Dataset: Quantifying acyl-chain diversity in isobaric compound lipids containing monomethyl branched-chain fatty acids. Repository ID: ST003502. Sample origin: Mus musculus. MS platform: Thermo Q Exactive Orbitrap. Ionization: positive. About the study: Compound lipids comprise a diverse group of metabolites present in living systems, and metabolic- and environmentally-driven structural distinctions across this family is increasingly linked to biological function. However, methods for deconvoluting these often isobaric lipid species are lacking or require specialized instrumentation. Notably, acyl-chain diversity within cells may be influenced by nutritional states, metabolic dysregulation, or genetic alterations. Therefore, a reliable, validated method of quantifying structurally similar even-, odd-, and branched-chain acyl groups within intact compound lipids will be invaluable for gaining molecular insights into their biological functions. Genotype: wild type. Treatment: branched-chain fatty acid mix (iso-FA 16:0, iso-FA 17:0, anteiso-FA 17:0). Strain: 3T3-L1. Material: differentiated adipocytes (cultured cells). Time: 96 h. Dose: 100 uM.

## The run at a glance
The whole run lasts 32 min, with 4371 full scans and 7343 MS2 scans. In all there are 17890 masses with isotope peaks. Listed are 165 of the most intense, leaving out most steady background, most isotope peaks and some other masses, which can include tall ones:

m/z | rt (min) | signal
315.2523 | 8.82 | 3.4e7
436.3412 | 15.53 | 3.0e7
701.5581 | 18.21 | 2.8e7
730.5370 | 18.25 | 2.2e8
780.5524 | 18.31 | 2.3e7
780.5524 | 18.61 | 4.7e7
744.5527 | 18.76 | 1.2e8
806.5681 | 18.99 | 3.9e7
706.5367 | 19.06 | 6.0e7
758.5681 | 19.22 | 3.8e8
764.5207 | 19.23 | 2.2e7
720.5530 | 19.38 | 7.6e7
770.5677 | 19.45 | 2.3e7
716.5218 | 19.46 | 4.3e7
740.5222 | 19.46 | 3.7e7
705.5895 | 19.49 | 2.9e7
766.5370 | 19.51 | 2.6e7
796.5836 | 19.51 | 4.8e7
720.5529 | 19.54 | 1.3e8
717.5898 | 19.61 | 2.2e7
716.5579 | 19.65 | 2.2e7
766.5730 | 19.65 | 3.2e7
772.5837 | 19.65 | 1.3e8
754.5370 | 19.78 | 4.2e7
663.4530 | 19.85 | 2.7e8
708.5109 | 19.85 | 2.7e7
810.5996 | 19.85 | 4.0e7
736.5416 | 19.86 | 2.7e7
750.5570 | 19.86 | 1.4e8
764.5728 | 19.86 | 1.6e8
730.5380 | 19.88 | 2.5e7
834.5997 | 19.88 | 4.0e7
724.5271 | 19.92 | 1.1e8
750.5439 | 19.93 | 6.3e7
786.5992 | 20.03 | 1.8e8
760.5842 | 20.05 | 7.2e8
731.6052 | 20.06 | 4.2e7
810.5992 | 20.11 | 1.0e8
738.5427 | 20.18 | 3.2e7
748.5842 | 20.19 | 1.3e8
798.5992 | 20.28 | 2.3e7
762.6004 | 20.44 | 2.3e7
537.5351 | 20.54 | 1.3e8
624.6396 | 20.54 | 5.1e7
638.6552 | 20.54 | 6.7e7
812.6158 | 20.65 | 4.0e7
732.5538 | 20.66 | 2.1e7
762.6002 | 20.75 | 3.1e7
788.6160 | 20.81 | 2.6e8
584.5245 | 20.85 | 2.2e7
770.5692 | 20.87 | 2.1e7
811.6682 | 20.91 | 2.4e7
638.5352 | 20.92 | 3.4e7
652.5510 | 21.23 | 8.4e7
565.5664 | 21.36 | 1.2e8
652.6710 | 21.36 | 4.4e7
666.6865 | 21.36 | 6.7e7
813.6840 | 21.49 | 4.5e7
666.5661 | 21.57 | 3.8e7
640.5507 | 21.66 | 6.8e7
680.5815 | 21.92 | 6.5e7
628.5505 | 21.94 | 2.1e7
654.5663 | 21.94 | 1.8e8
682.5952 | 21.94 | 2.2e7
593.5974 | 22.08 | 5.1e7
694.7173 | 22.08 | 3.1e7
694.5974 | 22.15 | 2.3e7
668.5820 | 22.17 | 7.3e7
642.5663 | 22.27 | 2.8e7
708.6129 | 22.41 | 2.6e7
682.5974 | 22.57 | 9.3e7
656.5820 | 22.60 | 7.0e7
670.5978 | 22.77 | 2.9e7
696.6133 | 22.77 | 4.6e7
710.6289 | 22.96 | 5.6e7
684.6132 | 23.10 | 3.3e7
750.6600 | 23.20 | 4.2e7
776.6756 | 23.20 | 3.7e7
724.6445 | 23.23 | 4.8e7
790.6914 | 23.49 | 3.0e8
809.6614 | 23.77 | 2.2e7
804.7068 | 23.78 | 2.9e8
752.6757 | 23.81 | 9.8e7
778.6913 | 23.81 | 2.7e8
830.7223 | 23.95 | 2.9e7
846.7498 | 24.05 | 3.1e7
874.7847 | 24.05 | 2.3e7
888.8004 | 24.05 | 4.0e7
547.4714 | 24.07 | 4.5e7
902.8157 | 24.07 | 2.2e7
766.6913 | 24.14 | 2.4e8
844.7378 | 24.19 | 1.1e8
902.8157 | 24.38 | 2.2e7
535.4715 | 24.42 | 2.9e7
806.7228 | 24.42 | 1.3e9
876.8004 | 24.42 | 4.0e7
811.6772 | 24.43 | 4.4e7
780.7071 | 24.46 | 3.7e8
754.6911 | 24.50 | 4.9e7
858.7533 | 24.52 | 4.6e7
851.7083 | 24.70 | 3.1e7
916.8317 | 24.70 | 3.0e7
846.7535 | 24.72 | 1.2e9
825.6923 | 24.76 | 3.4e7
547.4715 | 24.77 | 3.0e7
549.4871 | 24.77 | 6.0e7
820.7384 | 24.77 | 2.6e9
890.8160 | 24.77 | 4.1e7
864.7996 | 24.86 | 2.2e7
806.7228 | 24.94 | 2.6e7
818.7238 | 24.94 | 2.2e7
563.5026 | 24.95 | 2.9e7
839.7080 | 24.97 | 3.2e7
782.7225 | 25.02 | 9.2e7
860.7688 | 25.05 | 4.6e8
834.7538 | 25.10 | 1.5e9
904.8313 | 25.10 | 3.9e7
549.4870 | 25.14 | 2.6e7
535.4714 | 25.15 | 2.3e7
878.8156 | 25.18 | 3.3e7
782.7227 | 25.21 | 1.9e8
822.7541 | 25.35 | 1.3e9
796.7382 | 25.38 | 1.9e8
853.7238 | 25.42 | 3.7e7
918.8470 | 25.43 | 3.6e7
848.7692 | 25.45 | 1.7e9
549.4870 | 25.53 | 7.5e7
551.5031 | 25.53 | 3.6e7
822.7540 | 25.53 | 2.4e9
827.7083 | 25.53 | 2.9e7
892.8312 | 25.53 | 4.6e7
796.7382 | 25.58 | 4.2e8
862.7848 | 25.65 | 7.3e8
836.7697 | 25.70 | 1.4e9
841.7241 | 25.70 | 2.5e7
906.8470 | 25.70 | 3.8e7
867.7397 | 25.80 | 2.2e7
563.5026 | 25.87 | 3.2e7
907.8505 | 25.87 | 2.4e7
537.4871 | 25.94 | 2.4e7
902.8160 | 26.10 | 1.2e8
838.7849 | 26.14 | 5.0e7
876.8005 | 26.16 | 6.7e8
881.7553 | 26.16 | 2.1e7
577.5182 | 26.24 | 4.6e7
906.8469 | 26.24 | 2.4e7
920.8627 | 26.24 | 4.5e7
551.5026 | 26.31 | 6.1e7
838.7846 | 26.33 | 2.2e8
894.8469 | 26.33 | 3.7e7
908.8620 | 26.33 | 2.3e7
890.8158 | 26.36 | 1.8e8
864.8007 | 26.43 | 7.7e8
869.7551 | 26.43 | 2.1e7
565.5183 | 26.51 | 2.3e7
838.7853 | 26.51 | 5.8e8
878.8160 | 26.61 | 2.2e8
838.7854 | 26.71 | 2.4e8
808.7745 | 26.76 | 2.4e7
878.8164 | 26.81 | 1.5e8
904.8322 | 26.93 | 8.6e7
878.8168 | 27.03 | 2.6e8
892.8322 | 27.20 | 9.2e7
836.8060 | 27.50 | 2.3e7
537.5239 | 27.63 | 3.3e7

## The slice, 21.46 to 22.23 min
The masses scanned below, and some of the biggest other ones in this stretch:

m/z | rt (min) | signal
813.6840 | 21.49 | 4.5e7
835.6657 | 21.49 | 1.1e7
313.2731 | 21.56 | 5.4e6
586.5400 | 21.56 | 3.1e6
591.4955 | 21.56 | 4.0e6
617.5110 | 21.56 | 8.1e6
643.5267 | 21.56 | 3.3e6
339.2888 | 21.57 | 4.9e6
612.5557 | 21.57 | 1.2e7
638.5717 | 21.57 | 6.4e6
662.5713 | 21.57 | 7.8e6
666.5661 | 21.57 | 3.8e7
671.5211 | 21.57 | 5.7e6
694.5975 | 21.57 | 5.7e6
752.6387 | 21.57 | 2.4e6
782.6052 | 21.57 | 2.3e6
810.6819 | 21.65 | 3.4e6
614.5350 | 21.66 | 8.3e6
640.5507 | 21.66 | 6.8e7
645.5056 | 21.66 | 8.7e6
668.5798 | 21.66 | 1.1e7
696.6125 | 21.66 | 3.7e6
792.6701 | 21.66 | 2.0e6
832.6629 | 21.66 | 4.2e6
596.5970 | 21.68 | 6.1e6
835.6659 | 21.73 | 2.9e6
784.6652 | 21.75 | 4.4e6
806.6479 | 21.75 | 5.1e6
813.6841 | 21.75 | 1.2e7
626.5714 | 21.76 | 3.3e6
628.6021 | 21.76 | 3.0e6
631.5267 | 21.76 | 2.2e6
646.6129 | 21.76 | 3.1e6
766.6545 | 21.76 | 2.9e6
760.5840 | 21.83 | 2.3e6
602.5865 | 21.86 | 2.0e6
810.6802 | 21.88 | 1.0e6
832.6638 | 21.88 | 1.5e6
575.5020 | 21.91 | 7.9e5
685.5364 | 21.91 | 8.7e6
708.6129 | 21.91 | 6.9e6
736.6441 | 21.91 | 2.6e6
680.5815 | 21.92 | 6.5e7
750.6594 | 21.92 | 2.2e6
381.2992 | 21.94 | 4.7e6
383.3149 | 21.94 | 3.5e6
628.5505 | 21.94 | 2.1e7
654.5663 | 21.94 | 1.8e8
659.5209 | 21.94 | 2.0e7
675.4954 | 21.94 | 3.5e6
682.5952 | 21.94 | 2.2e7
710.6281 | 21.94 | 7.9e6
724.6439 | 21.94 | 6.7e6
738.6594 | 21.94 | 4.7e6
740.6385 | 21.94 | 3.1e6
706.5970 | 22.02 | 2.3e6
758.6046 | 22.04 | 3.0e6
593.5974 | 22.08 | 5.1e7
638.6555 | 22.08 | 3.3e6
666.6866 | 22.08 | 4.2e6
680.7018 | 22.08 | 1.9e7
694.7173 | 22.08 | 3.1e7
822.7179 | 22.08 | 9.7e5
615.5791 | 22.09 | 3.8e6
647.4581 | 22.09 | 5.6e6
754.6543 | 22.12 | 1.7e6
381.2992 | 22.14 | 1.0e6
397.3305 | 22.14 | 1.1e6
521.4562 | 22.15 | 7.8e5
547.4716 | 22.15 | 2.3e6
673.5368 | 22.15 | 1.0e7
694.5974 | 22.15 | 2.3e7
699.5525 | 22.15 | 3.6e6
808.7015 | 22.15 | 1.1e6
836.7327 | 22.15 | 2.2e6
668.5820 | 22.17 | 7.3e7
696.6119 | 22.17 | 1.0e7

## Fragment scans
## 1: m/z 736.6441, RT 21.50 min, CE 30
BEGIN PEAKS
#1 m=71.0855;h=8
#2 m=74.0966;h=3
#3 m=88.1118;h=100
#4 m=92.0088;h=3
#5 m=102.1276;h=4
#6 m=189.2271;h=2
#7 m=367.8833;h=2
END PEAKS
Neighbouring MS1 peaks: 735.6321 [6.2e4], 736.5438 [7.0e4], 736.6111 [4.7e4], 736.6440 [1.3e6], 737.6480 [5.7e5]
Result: Formula only (level 4): ion C45H86NO6+; adduct uncertain.

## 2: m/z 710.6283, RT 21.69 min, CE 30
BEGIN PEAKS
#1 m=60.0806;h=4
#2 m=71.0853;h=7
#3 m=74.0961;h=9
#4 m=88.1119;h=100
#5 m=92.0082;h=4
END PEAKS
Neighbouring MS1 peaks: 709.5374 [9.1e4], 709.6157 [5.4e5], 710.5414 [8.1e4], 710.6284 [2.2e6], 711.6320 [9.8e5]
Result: Precursor ion composition C43H84NO6+; no structure assigned.

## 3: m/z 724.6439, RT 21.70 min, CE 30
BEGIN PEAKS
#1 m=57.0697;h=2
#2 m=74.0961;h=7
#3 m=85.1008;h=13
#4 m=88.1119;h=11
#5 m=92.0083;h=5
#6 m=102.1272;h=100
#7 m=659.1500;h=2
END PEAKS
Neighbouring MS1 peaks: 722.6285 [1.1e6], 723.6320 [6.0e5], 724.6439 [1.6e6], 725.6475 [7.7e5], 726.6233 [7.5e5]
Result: The ion is best explained as C44H86NO6+.

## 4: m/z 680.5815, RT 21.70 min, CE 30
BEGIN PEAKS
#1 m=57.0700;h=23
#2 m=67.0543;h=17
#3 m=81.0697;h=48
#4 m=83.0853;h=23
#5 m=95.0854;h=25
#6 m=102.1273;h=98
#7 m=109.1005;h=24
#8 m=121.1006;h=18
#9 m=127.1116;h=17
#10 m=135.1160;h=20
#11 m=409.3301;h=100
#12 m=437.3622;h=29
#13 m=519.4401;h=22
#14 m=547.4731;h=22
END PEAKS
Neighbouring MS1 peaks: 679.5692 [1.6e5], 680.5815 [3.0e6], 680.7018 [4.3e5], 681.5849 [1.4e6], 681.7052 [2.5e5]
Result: Fragment formulas: 437.3622 C27H49O4+, 409.3301 C25H45O4+, 95.0854 C7H11+, 81.0697 C6H9+. Composition C41H78NO6+; not identified further. (p = 1.00) Likely class: Glycerolipids.

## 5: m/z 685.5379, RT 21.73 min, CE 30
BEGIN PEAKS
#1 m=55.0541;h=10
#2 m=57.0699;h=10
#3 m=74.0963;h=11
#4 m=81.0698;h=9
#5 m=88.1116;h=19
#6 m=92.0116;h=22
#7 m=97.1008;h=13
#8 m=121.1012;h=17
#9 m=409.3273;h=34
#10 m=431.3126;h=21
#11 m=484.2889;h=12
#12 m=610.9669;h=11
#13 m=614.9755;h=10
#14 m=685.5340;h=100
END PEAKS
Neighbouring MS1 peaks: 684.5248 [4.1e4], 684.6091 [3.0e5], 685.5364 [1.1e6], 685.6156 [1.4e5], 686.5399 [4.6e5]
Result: Tentative composition C41H74NaO6+.

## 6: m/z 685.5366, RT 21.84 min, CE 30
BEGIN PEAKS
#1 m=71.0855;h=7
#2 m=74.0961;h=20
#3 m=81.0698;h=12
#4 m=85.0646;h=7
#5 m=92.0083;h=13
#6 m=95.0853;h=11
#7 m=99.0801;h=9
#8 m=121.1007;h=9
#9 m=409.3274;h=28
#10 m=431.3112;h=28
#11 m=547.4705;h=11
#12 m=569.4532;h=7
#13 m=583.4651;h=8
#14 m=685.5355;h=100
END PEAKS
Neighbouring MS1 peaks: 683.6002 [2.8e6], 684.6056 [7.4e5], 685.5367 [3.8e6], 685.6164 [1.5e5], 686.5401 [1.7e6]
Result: Tentative composition C41H74NaO6+.

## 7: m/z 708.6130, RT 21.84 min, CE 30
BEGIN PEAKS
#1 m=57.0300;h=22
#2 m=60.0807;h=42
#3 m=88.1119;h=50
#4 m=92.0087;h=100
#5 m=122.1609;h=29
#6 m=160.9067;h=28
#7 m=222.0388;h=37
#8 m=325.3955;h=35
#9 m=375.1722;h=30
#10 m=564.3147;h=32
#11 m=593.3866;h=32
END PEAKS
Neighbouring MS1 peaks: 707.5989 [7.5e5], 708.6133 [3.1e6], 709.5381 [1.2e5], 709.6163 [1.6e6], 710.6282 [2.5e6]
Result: Fragments with one fitting formula: 88.1119 C5H14N+, 60.0807 C3H10N+. No formula scored well. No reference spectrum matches.

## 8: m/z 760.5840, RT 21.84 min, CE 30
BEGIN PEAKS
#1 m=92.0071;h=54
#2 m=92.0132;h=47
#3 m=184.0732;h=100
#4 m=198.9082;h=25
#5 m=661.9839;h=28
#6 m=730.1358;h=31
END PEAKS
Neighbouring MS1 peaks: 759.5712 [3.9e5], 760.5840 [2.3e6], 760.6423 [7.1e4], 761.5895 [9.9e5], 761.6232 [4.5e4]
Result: Lipid: PC 34:1 (C42H82NO8P, [M+H]+).

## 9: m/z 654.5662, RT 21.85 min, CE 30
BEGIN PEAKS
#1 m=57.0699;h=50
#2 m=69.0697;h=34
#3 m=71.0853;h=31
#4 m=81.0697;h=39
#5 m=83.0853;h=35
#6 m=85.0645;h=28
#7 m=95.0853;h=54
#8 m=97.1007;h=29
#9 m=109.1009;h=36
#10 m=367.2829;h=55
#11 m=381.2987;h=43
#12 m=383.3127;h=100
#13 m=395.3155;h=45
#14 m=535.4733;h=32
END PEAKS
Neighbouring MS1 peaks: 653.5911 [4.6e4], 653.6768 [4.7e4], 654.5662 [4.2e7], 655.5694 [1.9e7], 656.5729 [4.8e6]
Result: Tentative composition C39H76NO6+. (p = 0.82) Likely class: Glycerolipids.

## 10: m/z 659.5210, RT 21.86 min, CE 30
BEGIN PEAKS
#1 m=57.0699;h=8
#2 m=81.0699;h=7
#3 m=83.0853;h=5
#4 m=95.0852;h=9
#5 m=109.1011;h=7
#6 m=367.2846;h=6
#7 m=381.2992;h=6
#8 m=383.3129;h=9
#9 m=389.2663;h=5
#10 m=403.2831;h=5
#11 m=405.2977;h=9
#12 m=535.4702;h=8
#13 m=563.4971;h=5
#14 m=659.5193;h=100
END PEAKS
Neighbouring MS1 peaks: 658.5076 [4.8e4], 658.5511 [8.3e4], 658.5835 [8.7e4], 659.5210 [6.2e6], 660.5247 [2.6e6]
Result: Appears at about the same time as scan 9, and the two masses fit one molecule, C39H72O6, as [M+NH4]+ there and [M+Na]+ here. The ion is then C39H72NaO6+.

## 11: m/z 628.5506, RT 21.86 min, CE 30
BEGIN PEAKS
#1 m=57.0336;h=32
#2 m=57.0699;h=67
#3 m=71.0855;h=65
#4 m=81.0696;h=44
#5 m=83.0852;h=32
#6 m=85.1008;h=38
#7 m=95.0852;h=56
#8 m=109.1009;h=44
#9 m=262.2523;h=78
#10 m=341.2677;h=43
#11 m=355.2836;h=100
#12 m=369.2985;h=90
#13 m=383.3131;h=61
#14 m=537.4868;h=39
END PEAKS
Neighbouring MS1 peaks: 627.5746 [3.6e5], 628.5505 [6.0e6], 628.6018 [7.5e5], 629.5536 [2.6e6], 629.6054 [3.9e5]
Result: Composition C37H74NO6+; not identified further. (p = 1.00) Likely class: Glycerolipids.

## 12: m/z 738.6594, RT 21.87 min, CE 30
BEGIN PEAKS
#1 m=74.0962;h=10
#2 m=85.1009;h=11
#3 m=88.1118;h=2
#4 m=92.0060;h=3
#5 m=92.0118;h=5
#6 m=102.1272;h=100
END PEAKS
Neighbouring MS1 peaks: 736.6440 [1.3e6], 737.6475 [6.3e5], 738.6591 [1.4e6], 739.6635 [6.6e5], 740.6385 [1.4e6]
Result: The ion is best explained as C45H88NO6+.

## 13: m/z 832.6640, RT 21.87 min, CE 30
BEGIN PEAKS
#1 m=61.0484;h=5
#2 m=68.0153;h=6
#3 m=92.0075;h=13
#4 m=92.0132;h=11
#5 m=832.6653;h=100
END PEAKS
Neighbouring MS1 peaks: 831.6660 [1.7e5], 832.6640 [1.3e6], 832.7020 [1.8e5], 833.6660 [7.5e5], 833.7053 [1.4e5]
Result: Composition C48H91NNaO8+; not identified further. Another ion of the same compound would help confirm this.

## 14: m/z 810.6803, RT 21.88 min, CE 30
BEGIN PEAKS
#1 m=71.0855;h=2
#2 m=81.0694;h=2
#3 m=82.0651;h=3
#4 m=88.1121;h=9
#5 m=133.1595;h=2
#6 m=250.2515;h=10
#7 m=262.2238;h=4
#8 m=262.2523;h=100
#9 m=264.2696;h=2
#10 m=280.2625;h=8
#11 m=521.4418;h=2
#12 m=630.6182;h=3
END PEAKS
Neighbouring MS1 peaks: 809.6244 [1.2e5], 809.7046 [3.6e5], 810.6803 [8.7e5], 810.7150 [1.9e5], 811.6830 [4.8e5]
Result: Fragments: 262.2523 C18H32N+, 250.2515 C17H32N+. Likely the lipid HexCer 42:2;O2 (C48H91NO8, [M+H]+). (p = 0.75)

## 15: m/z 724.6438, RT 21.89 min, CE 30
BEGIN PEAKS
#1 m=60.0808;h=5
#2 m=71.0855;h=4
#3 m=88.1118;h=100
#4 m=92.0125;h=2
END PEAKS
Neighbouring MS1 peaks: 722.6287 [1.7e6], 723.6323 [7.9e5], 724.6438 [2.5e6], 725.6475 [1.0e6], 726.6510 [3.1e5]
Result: Level 4: C44H86NO6+.

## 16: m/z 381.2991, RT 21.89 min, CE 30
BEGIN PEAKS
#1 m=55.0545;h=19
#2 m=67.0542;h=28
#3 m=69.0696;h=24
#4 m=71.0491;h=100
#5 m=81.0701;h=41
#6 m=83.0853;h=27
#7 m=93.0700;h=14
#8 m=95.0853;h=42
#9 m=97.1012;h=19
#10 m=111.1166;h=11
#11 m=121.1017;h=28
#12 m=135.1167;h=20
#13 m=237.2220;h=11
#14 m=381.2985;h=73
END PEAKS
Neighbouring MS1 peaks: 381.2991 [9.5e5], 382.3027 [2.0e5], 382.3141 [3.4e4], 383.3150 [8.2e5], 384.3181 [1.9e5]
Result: Comes out with scan 9, whose fragments include this mass, so it may be a piece formed before the scan. From this scan alone: Peaks explained: 95.0853 C7H11+, 71.0491 C4H7O+. Composition C23H41O4+; not identified further. May be an in-source fragment. (p = 0.99)

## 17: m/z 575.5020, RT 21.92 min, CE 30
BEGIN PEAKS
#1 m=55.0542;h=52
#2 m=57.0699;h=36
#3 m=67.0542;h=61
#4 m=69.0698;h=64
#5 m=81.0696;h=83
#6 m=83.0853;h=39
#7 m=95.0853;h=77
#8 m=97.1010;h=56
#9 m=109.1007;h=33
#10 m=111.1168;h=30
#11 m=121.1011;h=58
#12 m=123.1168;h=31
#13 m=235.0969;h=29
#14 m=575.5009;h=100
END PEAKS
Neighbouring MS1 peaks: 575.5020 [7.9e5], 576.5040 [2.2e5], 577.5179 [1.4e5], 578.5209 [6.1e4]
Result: Tentative composition C37H67O4+. The call may need more than this one scan. (p = 0.56)

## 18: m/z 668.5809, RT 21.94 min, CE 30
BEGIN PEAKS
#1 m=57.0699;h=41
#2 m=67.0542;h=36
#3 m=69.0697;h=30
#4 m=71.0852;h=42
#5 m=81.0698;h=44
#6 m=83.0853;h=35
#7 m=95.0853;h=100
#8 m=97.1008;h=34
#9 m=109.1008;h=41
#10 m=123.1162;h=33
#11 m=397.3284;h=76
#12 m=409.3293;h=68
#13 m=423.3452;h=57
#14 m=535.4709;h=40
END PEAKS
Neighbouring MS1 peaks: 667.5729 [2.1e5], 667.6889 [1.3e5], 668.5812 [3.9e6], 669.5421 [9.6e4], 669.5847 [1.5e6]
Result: Composition C40H78NO6+; not identified further. (p = 0.95) Likely class: Glycerolipids.

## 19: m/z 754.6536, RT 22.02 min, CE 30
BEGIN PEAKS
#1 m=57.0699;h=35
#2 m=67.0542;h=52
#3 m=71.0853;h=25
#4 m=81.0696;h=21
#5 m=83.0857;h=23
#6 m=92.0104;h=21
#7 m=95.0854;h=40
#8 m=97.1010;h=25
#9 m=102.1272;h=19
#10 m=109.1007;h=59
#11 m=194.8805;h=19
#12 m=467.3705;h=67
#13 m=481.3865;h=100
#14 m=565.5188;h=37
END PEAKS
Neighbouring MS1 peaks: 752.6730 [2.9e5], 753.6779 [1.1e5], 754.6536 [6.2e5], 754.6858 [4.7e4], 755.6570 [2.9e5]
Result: Tentative composition C45H88NO7+.

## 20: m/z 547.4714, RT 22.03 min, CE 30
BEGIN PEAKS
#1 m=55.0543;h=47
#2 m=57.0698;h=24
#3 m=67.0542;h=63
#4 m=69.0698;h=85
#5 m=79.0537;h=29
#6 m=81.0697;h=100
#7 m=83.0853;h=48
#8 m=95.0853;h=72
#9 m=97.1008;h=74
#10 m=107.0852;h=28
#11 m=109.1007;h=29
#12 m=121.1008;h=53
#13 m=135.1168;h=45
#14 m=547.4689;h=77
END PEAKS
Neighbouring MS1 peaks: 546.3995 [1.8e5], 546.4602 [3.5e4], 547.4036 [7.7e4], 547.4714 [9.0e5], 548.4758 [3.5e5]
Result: Composition C35H63O4+; not identified further. (p = 0.99) Likely class: Glycerolipids.

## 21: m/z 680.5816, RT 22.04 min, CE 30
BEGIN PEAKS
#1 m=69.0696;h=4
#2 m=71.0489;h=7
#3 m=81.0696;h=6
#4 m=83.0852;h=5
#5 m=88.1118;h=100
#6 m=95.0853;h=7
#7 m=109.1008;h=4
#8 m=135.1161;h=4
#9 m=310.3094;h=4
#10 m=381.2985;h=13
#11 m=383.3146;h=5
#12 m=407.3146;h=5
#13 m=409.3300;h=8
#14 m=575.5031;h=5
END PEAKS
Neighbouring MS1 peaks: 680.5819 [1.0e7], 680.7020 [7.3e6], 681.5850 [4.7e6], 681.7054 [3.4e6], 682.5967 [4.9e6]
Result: Composition C41H78NO6+; not identified further. (p = 0.95) Likely class: Glycerolipids.

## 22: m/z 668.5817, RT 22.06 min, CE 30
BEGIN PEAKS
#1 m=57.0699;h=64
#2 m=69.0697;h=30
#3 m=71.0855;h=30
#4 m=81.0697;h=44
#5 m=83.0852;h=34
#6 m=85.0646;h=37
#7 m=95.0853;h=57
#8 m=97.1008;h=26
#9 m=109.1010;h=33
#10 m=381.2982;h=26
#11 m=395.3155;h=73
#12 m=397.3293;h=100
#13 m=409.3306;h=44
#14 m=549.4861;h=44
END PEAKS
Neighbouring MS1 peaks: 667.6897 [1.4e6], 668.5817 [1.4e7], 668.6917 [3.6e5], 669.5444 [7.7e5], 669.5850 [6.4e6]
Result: Assigned ions: 397.3293 C24H45O4+, 395.3155 C24H43O4+, 95.0853 C7H11+, 57.0699 C4H9+. Lipid: TG 37:1 (C40H74O6, [M+NH4]+). Only the total of carbons and double bonds is known.

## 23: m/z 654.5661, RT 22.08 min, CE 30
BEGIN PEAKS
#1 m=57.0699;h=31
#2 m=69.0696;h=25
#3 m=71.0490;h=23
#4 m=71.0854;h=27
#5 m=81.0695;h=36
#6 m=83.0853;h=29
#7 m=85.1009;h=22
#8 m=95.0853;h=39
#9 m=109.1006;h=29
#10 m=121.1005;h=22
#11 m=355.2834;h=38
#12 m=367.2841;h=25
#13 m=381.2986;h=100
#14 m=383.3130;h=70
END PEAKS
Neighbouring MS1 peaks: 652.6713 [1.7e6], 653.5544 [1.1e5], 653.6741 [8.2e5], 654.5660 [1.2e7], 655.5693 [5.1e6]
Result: Likely formula C39H72O6 ([M+NH4]+, ion C39H76NO6+). (p = 0.95) Likely class: Glycerolipids.

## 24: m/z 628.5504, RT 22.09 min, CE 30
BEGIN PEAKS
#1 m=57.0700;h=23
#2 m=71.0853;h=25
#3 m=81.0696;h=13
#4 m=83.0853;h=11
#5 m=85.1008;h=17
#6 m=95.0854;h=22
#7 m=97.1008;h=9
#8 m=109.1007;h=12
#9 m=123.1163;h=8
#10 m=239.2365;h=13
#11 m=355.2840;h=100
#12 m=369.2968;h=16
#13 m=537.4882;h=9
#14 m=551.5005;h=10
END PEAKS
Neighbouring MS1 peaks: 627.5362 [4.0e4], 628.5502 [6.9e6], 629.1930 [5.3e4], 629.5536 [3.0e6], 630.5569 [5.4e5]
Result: Fragments: 355.2840 C21H39O4+, 239.2365 C16H31O+, 95.0854 C7H11+, 85.1008 C6H13+, 71.0853 C5H11+, 57.0700 C4H9+. Likely formula C37H70O6 ([M+NH4]+, ion C37H74NO6+). (p = 0.95) Likely class: Glycerolipids.

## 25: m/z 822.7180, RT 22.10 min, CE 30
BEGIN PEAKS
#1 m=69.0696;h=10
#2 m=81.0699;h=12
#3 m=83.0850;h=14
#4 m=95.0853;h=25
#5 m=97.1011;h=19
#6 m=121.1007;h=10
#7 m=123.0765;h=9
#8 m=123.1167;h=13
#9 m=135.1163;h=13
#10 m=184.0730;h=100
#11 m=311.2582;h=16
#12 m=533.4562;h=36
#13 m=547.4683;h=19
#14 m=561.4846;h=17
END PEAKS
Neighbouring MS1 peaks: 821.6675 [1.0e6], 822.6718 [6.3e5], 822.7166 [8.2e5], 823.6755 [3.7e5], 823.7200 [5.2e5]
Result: Fragments with one fitting formula: 135.1163 C10H15+, 123.1167 C9H15+, 97.1011 C7H13+, 95.0853 C7H11+, 83.0850 C6H11+. No formula scored well. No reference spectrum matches.

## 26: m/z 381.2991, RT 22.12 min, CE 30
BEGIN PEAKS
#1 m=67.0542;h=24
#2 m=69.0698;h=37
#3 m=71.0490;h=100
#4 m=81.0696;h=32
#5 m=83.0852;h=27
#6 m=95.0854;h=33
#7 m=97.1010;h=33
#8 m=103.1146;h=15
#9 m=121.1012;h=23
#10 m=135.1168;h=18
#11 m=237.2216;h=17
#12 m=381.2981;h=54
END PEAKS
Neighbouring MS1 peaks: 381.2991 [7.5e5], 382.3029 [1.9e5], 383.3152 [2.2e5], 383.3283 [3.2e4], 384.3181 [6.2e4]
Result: Comes out with scan 22, whose fragments include this mass, so it may be a piece formed before the scan. Going by this scan only: Peaks explained: 95.0854 C7H11+, 71.0490 C4H7O+, 69.0698 C5H9+. Composition C23H41O4+; not identified further. May be an in-source fragment. (p = 0.99)

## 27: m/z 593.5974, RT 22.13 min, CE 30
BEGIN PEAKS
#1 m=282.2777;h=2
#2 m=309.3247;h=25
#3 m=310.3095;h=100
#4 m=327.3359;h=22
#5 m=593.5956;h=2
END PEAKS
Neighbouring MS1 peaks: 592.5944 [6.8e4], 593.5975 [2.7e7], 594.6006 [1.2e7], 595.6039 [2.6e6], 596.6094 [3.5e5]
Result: [M+H]+ of C38H76N2O2; probably CCCCCCCCCCCCCCCCCC(=O)NCCNC(=O)CCCCCCCCCCCCCCCCC or a near isomer. (p = 0.75) Likely class: Fatty Acyls.

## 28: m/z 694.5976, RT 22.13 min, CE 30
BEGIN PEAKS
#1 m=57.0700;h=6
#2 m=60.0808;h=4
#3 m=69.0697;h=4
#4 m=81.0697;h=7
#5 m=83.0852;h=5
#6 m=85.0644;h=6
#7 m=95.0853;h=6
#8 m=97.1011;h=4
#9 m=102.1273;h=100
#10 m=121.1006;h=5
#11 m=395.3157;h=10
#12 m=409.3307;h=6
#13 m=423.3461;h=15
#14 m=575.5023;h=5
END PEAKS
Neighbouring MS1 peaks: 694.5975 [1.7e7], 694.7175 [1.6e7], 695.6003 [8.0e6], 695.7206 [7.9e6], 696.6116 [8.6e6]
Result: Tentative composition C42H80NO6+. (p = 0.87) Likely class: Glycerolipids.

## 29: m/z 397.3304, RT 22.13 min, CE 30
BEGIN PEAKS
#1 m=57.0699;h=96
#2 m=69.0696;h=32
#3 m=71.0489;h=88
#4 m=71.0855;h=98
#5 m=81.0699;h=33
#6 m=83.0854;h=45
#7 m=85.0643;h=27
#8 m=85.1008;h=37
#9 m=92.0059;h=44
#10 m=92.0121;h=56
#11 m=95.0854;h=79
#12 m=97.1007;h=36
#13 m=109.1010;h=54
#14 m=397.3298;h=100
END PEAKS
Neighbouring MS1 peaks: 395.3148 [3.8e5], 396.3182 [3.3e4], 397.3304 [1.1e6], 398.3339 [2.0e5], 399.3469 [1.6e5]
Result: Appears at about the same time as scan 22, which has this ion among its fragments, so it may be a piece broken off in the ion source. From this scan alone: Tentative composition C24H45O4+. May be an in-source fragment. (p = 0.81)

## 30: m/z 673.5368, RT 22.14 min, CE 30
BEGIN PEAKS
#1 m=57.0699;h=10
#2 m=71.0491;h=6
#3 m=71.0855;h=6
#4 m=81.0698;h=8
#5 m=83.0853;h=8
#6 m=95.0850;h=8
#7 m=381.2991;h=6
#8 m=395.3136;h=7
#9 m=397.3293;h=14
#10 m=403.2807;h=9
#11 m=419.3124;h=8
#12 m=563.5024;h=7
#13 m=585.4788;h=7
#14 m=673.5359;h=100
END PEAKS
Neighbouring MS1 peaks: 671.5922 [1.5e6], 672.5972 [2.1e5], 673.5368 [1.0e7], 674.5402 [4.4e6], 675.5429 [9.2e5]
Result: Comes out with scan 22, and the two masses fit one molecule, C40H74O6, as [M+NH4]+ there and [M+Na]+ here. That would make the ion C40H74NaO6+.

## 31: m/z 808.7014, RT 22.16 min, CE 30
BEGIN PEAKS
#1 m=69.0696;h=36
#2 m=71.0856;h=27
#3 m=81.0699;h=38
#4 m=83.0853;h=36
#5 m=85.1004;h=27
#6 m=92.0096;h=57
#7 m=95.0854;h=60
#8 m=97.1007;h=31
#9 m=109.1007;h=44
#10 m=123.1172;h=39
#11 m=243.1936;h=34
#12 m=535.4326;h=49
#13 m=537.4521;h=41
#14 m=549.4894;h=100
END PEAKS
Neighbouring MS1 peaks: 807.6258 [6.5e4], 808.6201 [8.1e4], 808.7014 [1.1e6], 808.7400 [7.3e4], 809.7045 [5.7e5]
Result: Tentative composition C49H94NO7+. (p = 0.51)

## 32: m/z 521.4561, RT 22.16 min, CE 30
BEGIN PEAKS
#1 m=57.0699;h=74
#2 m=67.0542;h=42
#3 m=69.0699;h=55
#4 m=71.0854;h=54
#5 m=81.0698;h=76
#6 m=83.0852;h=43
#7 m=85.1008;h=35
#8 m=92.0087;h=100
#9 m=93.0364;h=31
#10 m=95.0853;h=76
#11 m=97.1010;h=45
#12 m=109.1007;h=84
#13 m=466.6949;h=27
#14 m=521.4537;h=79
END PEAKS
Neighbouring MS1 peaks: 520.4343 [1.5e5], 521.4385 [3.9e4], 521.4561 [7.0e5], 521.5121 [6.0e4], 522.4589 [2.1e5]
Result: Composition C33H61O4+; not identified further. (p = 1.00) Likely class: Glycerolipids.

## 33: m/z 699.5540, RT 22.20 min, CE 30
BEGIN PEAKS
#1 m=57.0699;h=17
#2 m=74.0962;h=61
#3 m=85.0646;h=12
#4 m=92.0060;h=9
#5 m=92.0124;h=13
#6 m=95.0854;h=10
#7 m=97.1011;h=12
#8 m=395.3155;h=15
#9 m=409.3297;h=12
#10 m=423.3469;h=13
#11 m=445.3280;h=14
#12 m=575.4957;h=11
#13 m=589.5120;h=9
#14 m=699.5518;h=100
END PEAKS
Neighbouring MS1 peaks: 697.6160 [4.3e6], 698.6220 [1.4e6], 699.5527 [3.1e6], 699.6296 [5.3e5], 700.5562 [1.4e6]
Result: Composition C42H76NaO6+; not identified further. (p = 0.94) Likely class: Glycerolipids. Another ion of the same compound would help confirm this.

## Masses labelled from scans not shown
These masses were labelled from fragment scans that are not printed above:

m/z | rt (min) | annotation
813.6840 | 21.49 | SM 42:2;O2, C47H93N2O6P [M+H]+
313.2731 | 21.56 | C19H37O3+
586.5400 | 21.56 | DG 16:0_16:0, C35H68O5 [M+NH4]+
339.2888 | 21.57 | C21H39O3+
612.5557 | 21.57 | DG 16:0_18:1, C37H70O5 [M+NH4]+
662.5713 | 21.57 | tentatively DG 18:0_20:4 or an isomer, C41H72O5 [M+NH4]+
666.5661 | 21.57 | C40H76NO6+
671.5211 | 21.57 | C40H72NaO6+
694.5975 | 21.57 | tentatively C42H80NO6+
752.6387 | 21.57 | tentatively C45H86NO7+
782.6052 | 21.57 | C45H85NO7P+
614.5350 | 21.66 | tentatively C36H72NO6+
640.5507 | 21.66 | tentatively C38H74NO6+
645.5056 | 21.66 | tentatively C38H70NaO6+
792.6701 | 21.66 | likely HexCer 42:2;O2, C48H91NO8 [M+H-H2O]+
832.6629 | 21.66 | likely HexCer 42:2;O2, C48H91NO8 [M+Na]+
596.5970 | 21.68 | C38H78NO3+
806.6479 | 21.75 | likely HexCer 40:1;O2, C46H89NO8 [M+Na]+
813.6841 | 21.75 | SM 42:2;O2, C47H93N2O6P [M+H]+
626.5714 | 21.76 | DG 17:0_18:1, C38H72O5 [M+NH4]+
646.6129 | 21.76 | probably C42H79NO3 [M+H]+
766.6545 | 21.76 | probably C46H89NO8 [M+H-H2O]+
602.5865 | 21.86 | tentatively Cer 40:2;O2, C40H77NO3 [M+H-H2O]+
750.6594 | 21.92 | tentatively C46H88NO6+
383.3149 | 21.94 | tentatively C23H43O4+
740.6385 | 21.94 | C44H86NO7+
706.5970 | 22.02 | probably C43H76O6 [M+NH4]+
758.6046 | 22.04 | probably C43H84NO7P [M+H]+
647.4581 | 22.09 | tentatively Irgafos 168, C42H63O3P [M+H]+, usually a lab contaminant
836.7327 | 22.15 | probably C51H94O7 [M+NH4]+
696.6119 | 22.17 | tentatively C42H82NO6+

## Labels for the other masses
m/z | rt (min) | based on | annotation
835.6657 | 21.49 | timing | probably [M+Na]+ of the molecule that gives 813.6840 (SM 42:2;O2)
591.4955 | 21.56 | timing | probably [M+Na]+ of the molecule that gives 586.5400 (DG 16:0_16:0)
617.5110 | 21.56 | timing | probably [M+Na]+ of the molecule that gives 612.5557 (DG 16:0_18:1)
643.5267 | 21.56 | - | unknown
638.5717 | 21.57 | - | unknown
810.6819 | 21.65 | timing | probably [M+H]+ of the molecule that gives 832.6629 (likely HexCer 42:2;O2)
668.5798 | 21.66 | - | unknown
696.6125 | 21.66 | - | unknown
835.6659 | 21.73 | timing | probably [M+Na]+ of the molecule that gives 813.6841 (SM 42:2;O2)
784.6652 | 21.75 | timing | probably [M+H]+ of the molecule that gives 806.6479 (likely HexCer 40:1;O2)
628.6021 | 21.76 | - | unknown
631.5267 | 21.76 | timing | probably [M+Na]+ of the molecule that gives 626.5714 (DG 17:0_18:1)
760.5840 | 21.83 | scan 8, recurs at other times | PC 34:1, C42H82NO8P [M+H]+ (perhaps background, or a peak's tail)
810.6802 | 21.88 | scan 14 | likely HexCer 42:2;O2, C48H91NO8 [M+H]+
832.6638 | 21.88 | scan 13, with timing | probably [M+Na]+ of the molecule that gives 810.6802 (likely HexCer 42:2;O2)
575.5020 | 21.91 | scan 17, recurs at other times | tentatively C37H67O4+ (perhaps background, or a peak's tail)
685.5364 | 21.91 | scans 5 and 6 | tentatively C41H74NaO6+
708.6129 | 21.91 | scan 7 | unknown
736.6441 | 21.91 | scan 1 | C45H86NO6+
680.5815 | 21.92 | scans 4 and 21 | C41H78NO6+
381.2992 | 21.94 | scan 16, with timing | C23H41O4+, probably an in-source fragment of the molecule that gives 654.5663 (C39H72O6)
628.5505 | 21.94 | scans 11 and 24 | probably C37H70O6 [M+NH4]+
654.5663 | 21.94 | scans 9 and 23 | probably C39H72O6 [M+NH4]+
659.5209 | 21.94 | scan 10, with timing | probably [M+Na]+ of the molecule that gives 654.5663 (C39H72O6)
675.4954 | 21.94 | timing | probably [M+K]+ of the molecule that gives 654.5663 (C39H72O6)
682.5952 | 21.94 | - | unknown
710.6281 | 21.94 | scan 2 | C43H84NO6+
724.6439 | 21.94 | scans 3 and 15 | C44H86NO6+
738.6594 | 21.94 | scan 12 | C45H88NO6+
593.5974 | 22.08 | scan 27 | likely CCCCCCCCCCCCCCCCCC(=O)NCCNC(=O)CCCCCCCCCCCCCCCCC or an isomer, C38H76N2O2 [M+H]+, usually a lab contaminant
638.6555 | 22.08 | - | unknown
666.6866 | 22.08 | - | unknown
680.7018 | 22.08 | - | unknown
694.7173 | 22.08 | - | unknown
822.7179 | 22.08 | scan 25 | unknown
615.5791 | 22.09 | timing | probably [M+Na]+ of the molecule that gives 593.5974 (C38H76N2O2), usually a lab contaminant
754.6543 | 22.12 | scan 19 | tentatively C45H88NO7+
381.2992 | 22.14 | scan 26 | C23H41O4+
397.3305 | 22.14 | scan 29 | tentatively C24H45O4+
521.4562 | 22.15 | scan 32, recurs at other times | C33H61O4+ (perhaps background, or a peak's tail)
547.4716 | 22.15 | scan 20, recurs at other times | C35H63O4+ (perhaps background, or a peak's tail)
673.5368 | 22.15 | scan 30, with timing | probably [M+Na]+ of the molecule that gives 668.5820 (TG 37:1)
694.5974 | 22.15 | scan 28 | tentatively C42H80NO6+
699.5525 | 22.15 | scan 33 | probably C42H76NaO6+
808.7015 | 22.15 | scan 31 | tentatively C49H94NO7+
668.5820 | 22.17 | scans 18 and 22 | TG 37:1, C40H74O6 [M+NH4]+

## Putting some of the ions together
- At 21.49 min, 2 masses probably come from one molecule, SM 42:2;O2 (C47H93N2O6P): 813.6840 [M+H]+ and 835.6657 [M+Na]+.
- At 21.56 min, 2 masses probably come from one molecule, DG 16:0_16:0 (C35H68O5): 586.5400 [M+NH4]+ and 591.4955 [M+Na]+.
- At 21.57 min, 2 masses probably come from one molecule, DG 16:0_18:1 (C37H70O5): 612.5557 [M+NH4]+ and 617.5110 [M+Na]+.
- At 21.66 min, 2 masses probably come from one molecule, likely HexCer 42:2;O2 (C48H91NO8): 832.6629 [M+Na]+ and 810.6819 [M+H]+.
- At 21.75 min, 2 masses probably come from one molecule, SM 42:2;O2 (C47H93N2O6P): 813.6841 [M+H]+ and 835.6659 [M+Na]+.
- At 21.75 min, 2 masses probably come from one molecule, likely HexCer 40:1;O2 (C46H89NO8): 806.6479 [M+Na]+ and 784.6652 [M+H]+.
- At 21.76 min, 2 masses probably come from one molecule, DG 17:0_18:1 (C38H72O5): 626.5714 [M+NH4]+ and 631.5267 [M+Na]+.
- At 21.88 min, 2 masses probably come from one molecule, likely HexCer 42:2;O2 (C48H91NO8): 810.6802 [M+H]+ and 832.6638 [M+Na]+.
- At 21.94 min, 4 masses probably come from one molecule, C39H72O6: 654.5663 [M+NH4]+, 659.5209 [M+Na]+, 675.4954 [M+K]+ and 381.2992 fragment.
- At 22.08 min, 2 masses probably come from one molecule, likely CCCCCCCCCCCCCCCCCC(=O)NCCNC(=O)CCCCCCCCCCCCCCCCC or an isomer (C38H76N2O2), usually a lab contaminant: 593.5974 [M+H]+ and 615.5791 [M+Na]+.
- At 22.17 min, 2 masses probably come from one molecule, TG 37:1 (C40H74O6): 668.5820 [M+NH4]+ and 673.5368 [M+Na]+.